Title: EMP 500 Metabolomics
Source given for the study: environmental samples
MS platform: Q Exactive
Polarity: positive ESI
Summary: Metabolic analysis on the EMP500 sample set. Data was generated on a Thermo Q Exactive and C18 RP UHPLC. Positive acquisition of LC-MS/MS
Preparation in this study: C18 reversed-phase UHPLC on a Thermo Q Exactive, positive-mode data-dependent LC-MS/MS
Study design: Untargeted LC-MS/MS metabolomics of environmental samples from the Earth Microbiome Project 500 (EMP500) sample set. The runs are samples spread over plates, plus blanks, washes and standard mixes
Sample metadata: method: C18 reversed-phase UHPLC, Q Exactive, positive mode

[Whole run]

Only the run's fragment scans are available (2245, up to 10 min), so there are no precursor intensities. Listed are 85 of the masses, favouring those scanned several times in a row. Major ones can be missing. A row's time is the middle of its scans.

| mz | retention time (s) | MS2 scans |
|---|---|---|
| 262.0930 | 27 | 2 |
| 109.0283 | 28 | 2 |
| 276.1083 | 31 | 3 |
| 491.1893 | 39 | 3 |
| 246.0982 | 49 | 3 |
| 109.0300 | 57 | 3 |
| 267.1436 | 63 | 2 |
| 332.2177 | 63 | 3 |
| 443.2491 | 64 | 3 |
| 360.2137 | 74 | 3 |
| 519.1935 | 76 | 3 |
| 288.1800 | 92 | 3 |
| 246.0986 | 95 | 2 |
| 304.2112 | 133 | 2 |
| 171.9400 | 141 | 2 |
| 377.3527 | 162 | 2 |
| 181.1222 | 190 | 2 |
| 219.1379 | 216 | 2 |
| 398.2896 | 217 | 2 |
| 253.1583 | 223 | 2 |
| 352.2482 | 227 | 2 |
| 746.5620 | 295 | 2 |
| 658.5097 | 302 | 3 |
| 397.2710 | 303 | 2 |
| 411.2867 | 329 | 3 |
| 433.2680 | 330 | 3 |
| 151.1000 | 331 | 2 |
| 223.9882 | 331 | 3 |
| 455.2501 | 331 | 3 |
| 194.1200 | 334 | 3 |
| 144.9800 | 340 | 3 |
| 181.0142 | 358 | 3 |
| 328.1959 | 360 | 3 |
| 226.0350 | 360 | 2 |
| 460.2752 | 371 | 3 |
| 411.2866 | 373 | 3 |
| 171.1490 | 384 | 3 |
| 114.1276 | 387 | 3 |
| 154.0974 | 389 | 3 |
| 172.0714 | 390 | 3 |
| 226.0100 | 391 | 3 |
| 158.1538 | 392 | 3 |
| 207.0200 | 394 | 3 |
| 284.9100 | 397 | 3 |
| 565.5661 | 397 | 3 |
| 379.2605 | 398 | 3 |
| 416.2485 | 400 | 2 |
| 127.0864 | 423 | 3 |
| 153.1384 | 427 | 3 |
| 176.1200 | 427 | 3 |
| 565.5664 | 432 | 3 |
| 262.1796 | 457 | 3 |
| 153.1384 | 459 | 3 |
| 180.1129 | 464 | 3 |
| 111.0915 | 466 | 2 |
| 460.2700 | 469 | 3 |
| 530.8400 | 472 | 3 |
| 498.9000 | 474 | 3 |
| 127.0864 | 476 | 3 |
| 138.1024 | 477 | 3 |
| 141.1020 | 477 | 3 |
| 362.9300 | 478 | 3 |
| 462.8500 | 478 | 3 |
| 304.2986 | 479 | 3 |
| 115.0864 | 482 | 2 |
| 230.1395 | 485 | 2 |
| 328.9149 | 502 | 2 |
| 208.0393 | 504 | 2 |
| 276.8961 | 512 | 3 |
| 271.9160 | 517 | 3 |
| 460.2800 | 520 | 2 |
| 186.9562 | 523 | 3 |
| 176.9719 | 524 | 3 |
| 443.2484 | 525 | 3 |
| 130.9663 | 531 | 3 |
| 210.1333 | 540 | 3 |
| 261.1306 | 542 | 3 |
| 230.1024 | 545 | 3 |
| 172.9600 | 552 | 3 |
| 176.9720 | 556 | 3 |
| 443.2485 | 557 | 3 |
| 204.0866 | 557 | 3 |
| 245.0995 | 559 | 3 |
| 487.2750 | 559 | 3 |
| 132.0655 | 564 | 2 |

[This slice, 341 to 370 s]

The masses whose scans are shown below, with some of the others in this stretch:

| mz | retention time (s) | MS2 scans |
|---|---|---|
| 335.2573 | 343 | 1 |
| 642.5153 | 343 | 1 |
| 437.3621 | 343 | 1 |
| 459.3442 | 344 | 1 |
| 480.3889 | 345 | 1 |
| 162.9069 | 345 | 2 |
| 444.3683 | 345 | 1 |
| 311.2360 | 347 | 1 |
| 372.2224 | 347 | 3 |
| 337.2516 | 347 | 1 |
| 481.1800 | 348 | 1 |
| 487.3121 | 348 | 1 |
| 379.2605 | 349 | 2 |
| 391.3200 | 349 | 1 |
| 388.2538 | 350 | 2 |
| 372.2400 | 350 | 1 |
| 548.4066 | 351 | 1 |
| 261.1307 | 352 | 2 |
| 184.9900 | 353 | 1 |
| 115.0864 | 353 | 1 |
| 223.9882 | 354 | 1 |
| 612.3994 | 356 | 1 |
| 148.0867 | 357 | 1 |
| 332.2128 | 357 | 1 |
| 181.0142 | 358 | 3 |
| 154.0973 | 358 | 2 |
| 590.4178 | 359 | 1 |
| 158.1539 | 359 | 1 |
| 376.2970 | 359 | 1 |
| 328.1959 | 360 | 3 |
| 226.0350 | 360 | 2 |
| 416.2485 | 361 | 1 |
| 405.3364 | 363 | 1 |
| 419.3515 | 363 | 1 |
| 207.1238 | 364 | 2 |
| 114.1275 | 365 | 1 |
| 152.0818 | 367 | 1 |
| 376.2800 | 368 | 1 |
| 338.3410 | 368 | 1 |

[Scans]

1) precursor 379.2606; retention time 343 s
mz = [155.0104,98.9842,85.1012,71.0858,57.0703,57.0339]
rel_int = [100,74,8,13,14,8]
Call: Ion C19H40O5P+, likely [M+H]+ of C19H39O5P; structure open.
Annotated peaks:
  m/z 57.0339 C3H5O+
  m/z 57.0703 C4H9+
  m/z 71.0858 C5H11+
  m/z 85.1012 C6H13+
  m/z 98.9842 H4O4P+
  m/z 155.0104 C3H8O5P+

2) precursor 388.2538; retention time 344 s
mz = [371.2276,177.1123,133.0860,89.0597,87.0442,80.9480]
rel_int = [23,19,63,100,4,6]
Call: Octaethylene glycol, OCCOCCOCCOCCOCCOCCOCCOCCO; C16H34O9, [M+NH4]+. No standard was run.
Possible structures for C16H34O9 [M+NH4]+ (probability):
  Octaethylene glycol, OCCOCCOCCOCCOCCOCCOCCOCCO: 0.91
  not listed: 0.09
Annotated peaks:
  m/z 87.0442 C4H7O2+
  m/z 89.0597 C4H9O2+
  m/z 133.0860 C6H13O3+
  m/z 177.1123 C8H17O4+
  m/z 371.2276 C16H35O9+ (NH3 lost)

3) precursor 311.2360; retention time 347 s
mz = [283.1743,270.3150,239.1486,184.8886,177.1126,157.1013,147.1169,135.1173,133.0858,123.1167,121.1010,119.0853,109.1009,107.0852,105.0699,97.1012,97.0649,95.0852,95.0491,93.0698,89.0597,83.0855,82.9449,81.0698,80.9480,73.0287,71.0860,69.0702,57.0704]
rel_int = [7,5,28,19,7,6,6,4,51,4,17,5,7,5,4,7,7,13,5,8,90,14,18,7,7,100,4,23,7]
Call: Low-mass fragments fit 157.1013 C12H13+, 147.1169 C11H15+, 121.1010 C9H13+, 119.0853 C9H11+, 109.1009 C8H13+, 97.1012 C7H13+, 97.0649 C6H9O+, 95.0852 C7H11+, 93.0698 C7H9+, 89.0597 C4H9O2+, 83.0855 C6H11+, 81.0698 C6H9+, 73.0287 C3H5O2+, 69.0702 C5H9+, 57.0704 C4H9+. Commonly read as 89.0597 (polyethylene glycol unit), though other structures fit.

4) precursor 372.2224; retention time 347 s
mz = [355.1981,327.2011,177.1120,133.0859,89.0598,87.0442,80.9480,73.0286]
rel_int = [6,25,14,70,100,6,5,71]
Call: Ion C15H34NO9+, likely [M+NH4]+ of C15H30O9; structure open.
Possible structures for C15H30O9 [M+NH4]+ (probability):
  O=COCCOCCOCCOCCOCCOCCOCCO (in silico): 0.22
  O=C(O)CCOCCOCCOCCOCCOCCOCCO: 0.05
  not listed: 0.73
Annotated peaks:
  m/z 73.0286 C3H5O2+
  m/z 87.0442 C4H7O2+
  m/z 89.0598 C4H9O2+
  m/z 133.0859 C6H13O3+
  m/z 177.1120 C8H17O4+ (C7H17NO5 lost)
  m/z 327.2011 C14H31O8+ (CH3NO lost)
  m/z 355.1981 C15H31O9+ (NH3 lost)

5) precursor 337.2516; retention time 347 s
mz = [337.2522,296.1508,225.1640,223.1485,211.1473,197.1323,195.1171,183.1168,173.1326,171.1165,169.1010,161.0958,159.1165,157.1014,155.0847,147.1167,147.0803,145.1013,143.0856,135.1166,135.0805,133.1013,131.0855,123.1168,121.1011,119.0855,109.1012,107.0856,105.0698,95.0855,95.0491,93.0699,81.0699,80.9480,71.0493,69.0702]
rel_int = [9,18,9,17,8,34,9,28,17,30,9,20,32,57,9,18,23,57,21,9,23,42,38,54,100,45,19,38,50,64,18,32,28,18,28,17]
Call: Tentative composition C24H33O+.
Annotated peaks:
  m/z 69.0702 C5H9+
  m/z 71.0493 C4H7O+
  m/z 81.0699 C6H9+
  m/z 93.0699 C7H9+
  m/z 95.0491 C6H7O+
  m/z 95.0855 C7H11+
  m/z 105.0698 C8H9+
  m/z 107.0856 C8H11+
  m/z 109.1012 C8H13+
  m/z 119.0855 C9H11+
  m/z 121.1011 C9H13+
  m/z 123.1168 C9H15+
  m/z 131.0855 C10H11+
  m/z 133.1013 C10H13+
  m/z 135.0805 C9H11O+
  m/z 135.1166 C10H15+
  m/z 143.0856 C11H11+ (C13H22O lost)
  m/z 145.1013 C11H13+ (C13H20O lost)
  m/z 147.0803 C10H11O+ (C14H22 lost)
  m/z 147.1167 C11H15+ (C13H18O lost)
  m/z 155.0847 C12H11+ (C12H22O lost)
  m/z 157.1014 C12H13+ (C12H20O lost)
  m/z 159.1165 C12H15+ (C12H18O lost)
  m/z 161.0958 C11H13O+ (C13H20 lost)
  m/z 169.1010 C13H13+ (C11H20O lost)
  m/z 171.1165 C13H15+ (C11H18O lost)
  m/z 173.1326 C13H17+ (C11H16O lost)
  m/z 183.1168 C14H15+ (C10H18O lost)
  m/z 195.1171 C15H15+ (C9H18O lost)
  m/z 197.1323 C15H17+ (C9H16O lost)
  m/z 211.1473 C16H19+ (C8H14O lost)
  m/z 223.1485 C17H19+ (C7H14O lost)
  m/z 225.1640 C17H21+ (C7H12O lost)
  m/z 337.2522 C24H33O+ precursor

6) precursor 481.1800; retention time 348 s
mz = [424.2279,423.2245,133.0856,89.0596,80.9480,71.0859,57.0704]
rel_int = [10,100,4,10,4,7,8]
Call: Low-mass fragments fit 89.0596 C4H9O2+, 71.0859 C5H11+, 57.0704 C4H9+.

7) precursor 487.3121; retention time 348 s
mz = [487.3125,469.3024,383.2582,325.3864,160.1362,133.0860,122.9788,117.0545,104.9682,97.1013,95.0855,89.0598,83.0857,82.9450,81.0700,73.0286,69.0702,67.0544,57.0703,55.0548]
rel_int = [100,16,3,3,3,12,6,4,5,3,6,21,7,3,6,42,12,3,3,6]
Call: Losses from the precursor: H2O to 469.3024. Low-mass fragments fit 133.0860 C6H13O3+, 117.0545 C5H9O3+, 97.1013 C7H13+, 95.0855 C7H11+, 89.0598 C4H9O2+, 83.0857 C6H11+, 81.0700 C6H9+, 73.0286 C3H5O2+, 69.0702 C5H9+, 67.0544 C5H7+, 57.0703 C4H9+, 55.0548 C4H7+. Commonly read as 133.0860 (polyethylene glycol unit), 89.0598 (polyethylene glycol unit), though other structures fit.

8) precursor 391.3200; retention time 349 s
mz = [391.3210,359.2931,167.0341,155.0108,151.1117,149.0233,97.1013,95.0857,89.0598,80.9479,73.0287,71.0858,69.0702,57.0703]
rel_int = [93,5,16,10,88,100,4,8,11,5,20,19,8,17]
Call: Low-mass fragments fit 95.0857 C7H11+, 89.0598 C4H9O2+, 73.0287 C3H5O2+, 71.0858 C5H11+, 69.0702 C5H9+, 57.0703 C4H9+.

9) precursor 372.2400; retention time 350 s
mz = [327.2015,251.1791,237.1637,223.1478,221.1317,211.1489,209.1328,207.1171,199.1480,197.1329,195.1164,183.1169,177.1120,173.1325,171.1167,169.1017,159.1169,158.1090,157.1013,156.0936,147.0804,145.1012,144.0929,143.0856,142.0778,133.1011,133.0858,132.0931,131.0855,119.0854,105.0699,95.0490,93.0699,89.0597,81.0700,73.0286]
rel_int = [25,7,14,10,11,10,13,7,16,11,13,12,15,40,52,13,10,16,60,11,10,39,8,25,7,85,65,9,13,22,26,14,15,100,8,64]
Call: Low-mass fragments fit 173.1325 C13H17+, 171.1167 C13H15+, 169.1017 C13H13+, 159.1169 C12H15+, 157.1013 C12H13+, 145.1012 C11H13+, 143.0856 C11H11+, 133.1011 C10H13+, 131.0855 C10H11+, 119.0854 C9H11+, 105.0699 C8H9+, 93.0699 C7H9+, 89.0597 C4H9O2+, 81.0700 C6H9+, 73.0286 C3H5O2+. Commonly read as 89.0597 (polyethylene glycol unit), though other structures fit.

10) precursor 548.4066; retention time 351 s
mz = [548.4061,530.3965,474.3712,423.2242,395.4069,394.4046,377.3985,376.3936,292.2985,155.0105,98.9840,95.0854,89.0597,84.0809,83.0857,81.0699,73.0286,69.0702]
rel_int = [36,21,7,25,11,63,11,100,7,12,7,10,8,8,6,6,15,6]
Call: [M+H]+ of LPE O-24:2, C29H58NO6P.
Annotated peaks:
  m/z 69.0702 C5H9+
  m/z 73.0286 C3H5O2+
  m/z 81.0699 C6H9+
  m/z 83.0857 C6H11+
  m/z 84.0809 C5H10N+
  m/z 95.0854 C7H11+
  m/z 98.9840 H4O4P+
  m/z 155.0105 C3H8O5P+
  m/z 292.2985 C20H38N+
  m/z 376.3936 C26H50N+ (C3H9O6P lost)
  m/z 394.4046 C26H52NO+ (C3H7O5P lost)
  m/z 474.3712 C26H53NO4P+ (C3H6O2 lost)
  m/z 530.3965 C29H57NO5P+ (H2O lost)
  m/z 548.4061 C29H59NO6P+ precursor

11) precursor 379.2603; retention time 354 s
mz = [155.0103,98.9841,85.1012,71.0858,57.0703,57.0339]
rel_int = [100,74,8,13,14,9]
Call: Ion C19H40O5P+, likely [M+H]+ of C19H39O5P; structure open.
Annotated peaks:
  m/z 57.0339 C3H5O+
  m/z 57.0703 C4H9+
  m/z 71.0858 C5H11+
  m/z 85.1012 C6H13+
  m/z 98.9841 H4O4P+
  m/z 155.0103 C3H8O5P+

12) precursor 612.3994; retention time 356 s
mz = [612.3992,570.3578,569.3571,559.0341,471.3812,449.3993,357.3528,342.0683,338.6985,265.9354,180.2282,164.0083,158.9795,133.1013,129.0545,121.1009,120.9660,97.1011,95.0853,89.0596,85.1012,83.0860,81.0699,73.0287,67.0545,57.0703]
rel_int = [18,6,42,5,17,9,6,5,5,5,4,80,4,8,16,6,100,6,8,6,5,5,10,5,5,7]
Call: Composition C31H60NNaO7P+; not identified further. Class: Glycerophospholipids.
Annotated peaks:
  m/z 57.0703 C4H9+
  m/z 67.0545 C5H7+
  m/z 73.0287 C3H5O2+
  m/z 81.0699 C6H9+
  m/z 83.0860 C6H11+
  m/z 85.1012 C6H13+
  m/z 95.0853 C7H11+
  m/z 97.1011 C7H13+
  m/z 121.1009 C9H13+
  m/z 129.0545 C6H9O3+
  m/z 133.1013 C10H13+
  m/z 164.0083 C2H8NNaO4P+
  m/z 357.3528 C26H45+
  m/z 449.3993 C29H53O3+ (C2H7NNaO4P lost)
  m/z 471.3812 C29H52NaO3+ (C2H8NO4P lost)
  m/z 569.3571 C29H55NaO7P+ (C2H5N lost)
  m/z 612.3992 C31H60NNaO7P+ precursor

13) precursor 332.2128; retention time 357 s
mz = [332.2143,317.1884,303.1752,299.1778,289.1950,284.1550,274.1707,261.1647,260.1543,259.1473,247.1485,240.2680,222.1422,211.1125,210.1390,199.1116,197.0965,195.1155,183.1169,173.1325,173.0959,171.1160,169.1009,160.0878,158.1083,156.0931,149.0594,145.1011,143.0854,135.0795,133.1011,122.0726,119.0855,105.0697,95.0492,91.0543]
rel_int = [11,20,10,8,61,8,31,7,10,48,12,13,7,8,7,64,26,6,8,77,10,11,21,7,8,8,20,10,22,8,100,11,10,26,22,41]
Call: Low-mass fragments fit 173.1325 C13H17+, 171.1160 C13H15+, 169.1009 C13H13+, 145.1011 C11H13+, 143.0854 C11H11+, 133.1011 C10H13+, 119.0855 C9H11+, 105.0697 C8H9+, 95.0492 C6H7O+, 91.0543 C7H7+. Commonly read as 91.0543 (benzyl or tropylium), though other structures fit.

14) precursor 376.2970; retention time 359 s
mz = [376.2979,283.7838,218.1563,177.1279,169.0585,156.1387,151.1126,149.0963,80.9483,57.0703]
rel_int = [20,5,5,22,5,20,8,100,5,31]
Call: Low-mass fragments fit 156.1387 C9H18NO+, 151.1126 C10H15O+, 149.0963 C10H13O+, 57.0703 C4H9+. Ranked ion formulas (unconfirmed): C20H43NO3P+ 0.21; C22H38N3O2+ 0.12.

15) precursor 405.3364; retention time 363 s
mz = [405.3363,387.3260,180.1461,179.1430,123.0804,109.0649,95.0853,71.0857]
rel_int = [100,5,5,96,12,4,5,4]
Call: Composition C26H45O3+; not identified further.
Annotated peaks:
  m/z 71.0857 C5H11+
  m/z 95.0853 C7H11+
  m/z 109.0649 C7H9O+
  m/z 123.0804 C8H11O+
  m/z 179.1430 C12H19O+
  m/z 387.3260 C26H43O2+ (H2O lost)
  m/z 405.3363 C26H45O3+ precursor

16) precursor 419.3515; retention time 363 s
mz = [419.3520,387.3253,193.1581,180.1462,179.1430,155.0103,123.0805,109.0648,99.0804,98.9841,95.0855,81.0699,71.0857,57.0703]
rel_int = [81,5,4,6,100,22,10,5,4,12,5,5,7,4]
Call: Composition C27H47O3+; not identified further.
Annotated peaks:
  m/z 57.0703 C4H9+
  m/z 71.0857 C5H11+
  m/z 81.0699 C6H9+
  m/z 95.0855 C7H11+
  m/z 99.0804 C6H11O+
  m/z 109.0648 C7H9O+
  m/z 123.0805 C8H11O+
  m/z 179.1430 C12H19O+
  m/z 193.1581 C13H21O+
  m/z 387.3253 C26H43O2+ (CH4O lost)
  m/z 419.3520 C27H47O3+ precursor

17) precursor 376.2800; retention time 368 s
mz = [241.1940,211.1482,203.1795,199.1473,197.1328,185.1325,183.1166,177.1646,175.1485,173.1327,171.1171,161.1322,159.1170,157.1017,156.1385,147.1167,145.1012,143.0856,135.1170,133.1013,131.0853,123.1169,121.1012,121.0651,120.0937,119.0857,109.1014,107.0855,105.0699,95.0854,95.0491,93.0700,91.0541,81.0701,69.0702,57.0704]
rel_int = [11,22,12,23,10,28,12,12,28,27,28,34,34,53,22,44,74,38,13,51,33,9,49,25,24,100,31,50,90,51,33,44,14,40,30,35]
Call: Low-mass fragments fit 173.1327 C13H17+, 171.1171 C13H15+, 161.1322 C12H17+, 159.1170 C12H15+, 157.1017 C12H13+, 156.1385 C9H18NO+, 147.1167 C11H15+, 145.1012 C11H13+, 143.0856 C11H11+, 135.1170 C10H15+, 133.1013 C10H13+, 131.0853 C10H11+, 123.1169 C9H15+, 121.1012 C9H13+, 121.0651 C8H9O+, 119.0857 C9H11+, 109.1014 C8H13+, 107.0855 C8H11+, 105.0699 C8H9+, 95.0854 C7H11+, 93.0700 C7H9+, 91.0541 C7H7+, 81.0701 C6H9+, 69.0702 C5H9+, 57.0704 C4H9+. Ranked ion formulas (unconfirmed): C18H38N3O5+ 0.44.

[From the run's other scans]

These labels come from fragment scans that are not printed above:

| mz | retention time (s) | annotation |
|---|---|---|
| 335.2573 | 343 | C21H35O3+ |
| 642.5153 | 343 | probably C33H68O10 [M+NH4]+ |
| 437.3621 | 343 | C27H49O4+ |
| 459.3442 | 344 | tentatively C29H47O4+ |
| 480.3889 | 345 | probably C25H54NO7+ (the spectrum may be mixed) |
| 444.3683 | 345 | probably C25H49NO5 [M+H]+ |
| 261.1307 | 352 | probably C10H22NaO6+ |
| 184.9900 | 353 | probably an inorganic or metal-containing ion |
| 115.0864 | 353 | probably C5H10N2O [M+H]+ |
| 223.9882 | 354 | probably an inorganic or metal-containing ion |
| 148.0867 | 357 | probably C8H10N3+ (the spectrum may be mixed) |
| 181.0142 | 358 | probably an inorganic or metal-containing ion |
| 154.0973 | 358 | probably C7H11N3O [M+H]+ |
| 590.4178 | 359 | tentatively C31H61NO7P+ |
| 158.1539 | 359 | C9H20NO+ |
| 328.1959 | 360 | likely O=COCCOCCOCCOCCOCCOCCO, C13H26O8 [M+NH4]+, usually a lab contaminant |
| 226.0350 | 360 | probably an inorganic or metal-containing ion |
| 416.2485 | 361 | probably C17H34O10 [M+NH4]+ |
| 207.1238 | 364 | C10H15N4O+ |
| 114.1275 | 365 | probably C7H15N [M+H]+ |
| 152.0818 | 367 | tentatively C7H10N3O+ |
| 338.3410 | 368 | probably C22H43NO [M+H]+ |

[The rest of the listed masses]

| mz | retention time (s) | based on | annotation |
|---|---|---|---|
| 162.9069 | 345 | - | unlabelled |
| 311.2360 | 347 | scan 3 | unlabelled |
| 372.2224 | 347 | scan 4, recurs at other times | probably C15H30O9 [M+NH4]+ (perhaps background, or a peak's tail) |
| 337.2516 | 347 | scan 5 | tentatively C24H33O+ |
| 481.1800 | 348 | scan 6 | unlabelled |
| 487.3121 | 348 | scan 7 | unlabelled |
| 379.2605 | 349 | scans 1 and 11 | probably C19H39O5P [M+H]+ |
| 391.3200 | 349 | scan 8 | unlabelled |
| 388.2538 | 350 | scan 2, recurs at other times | Octaethylene glycol, C16H34O9 [M+NH4]+, usually a lab contaminant (perhaps background, or a peak's tail) |
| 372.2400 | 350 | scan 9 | unlabelled |
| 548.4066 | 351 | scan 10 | LPE O-24:2, C29H58NO6P [M+H]+ |
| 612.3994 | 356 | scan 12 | C31H60NNaO7P+ |
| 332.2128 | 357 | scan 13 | unlabelled |
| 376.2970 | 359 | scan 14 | unlabelled |
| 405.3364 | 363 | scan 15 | C26H45O3+ |
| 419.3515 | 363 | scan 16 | C27H47O3+ |
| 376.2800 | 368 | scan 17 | unlabelled |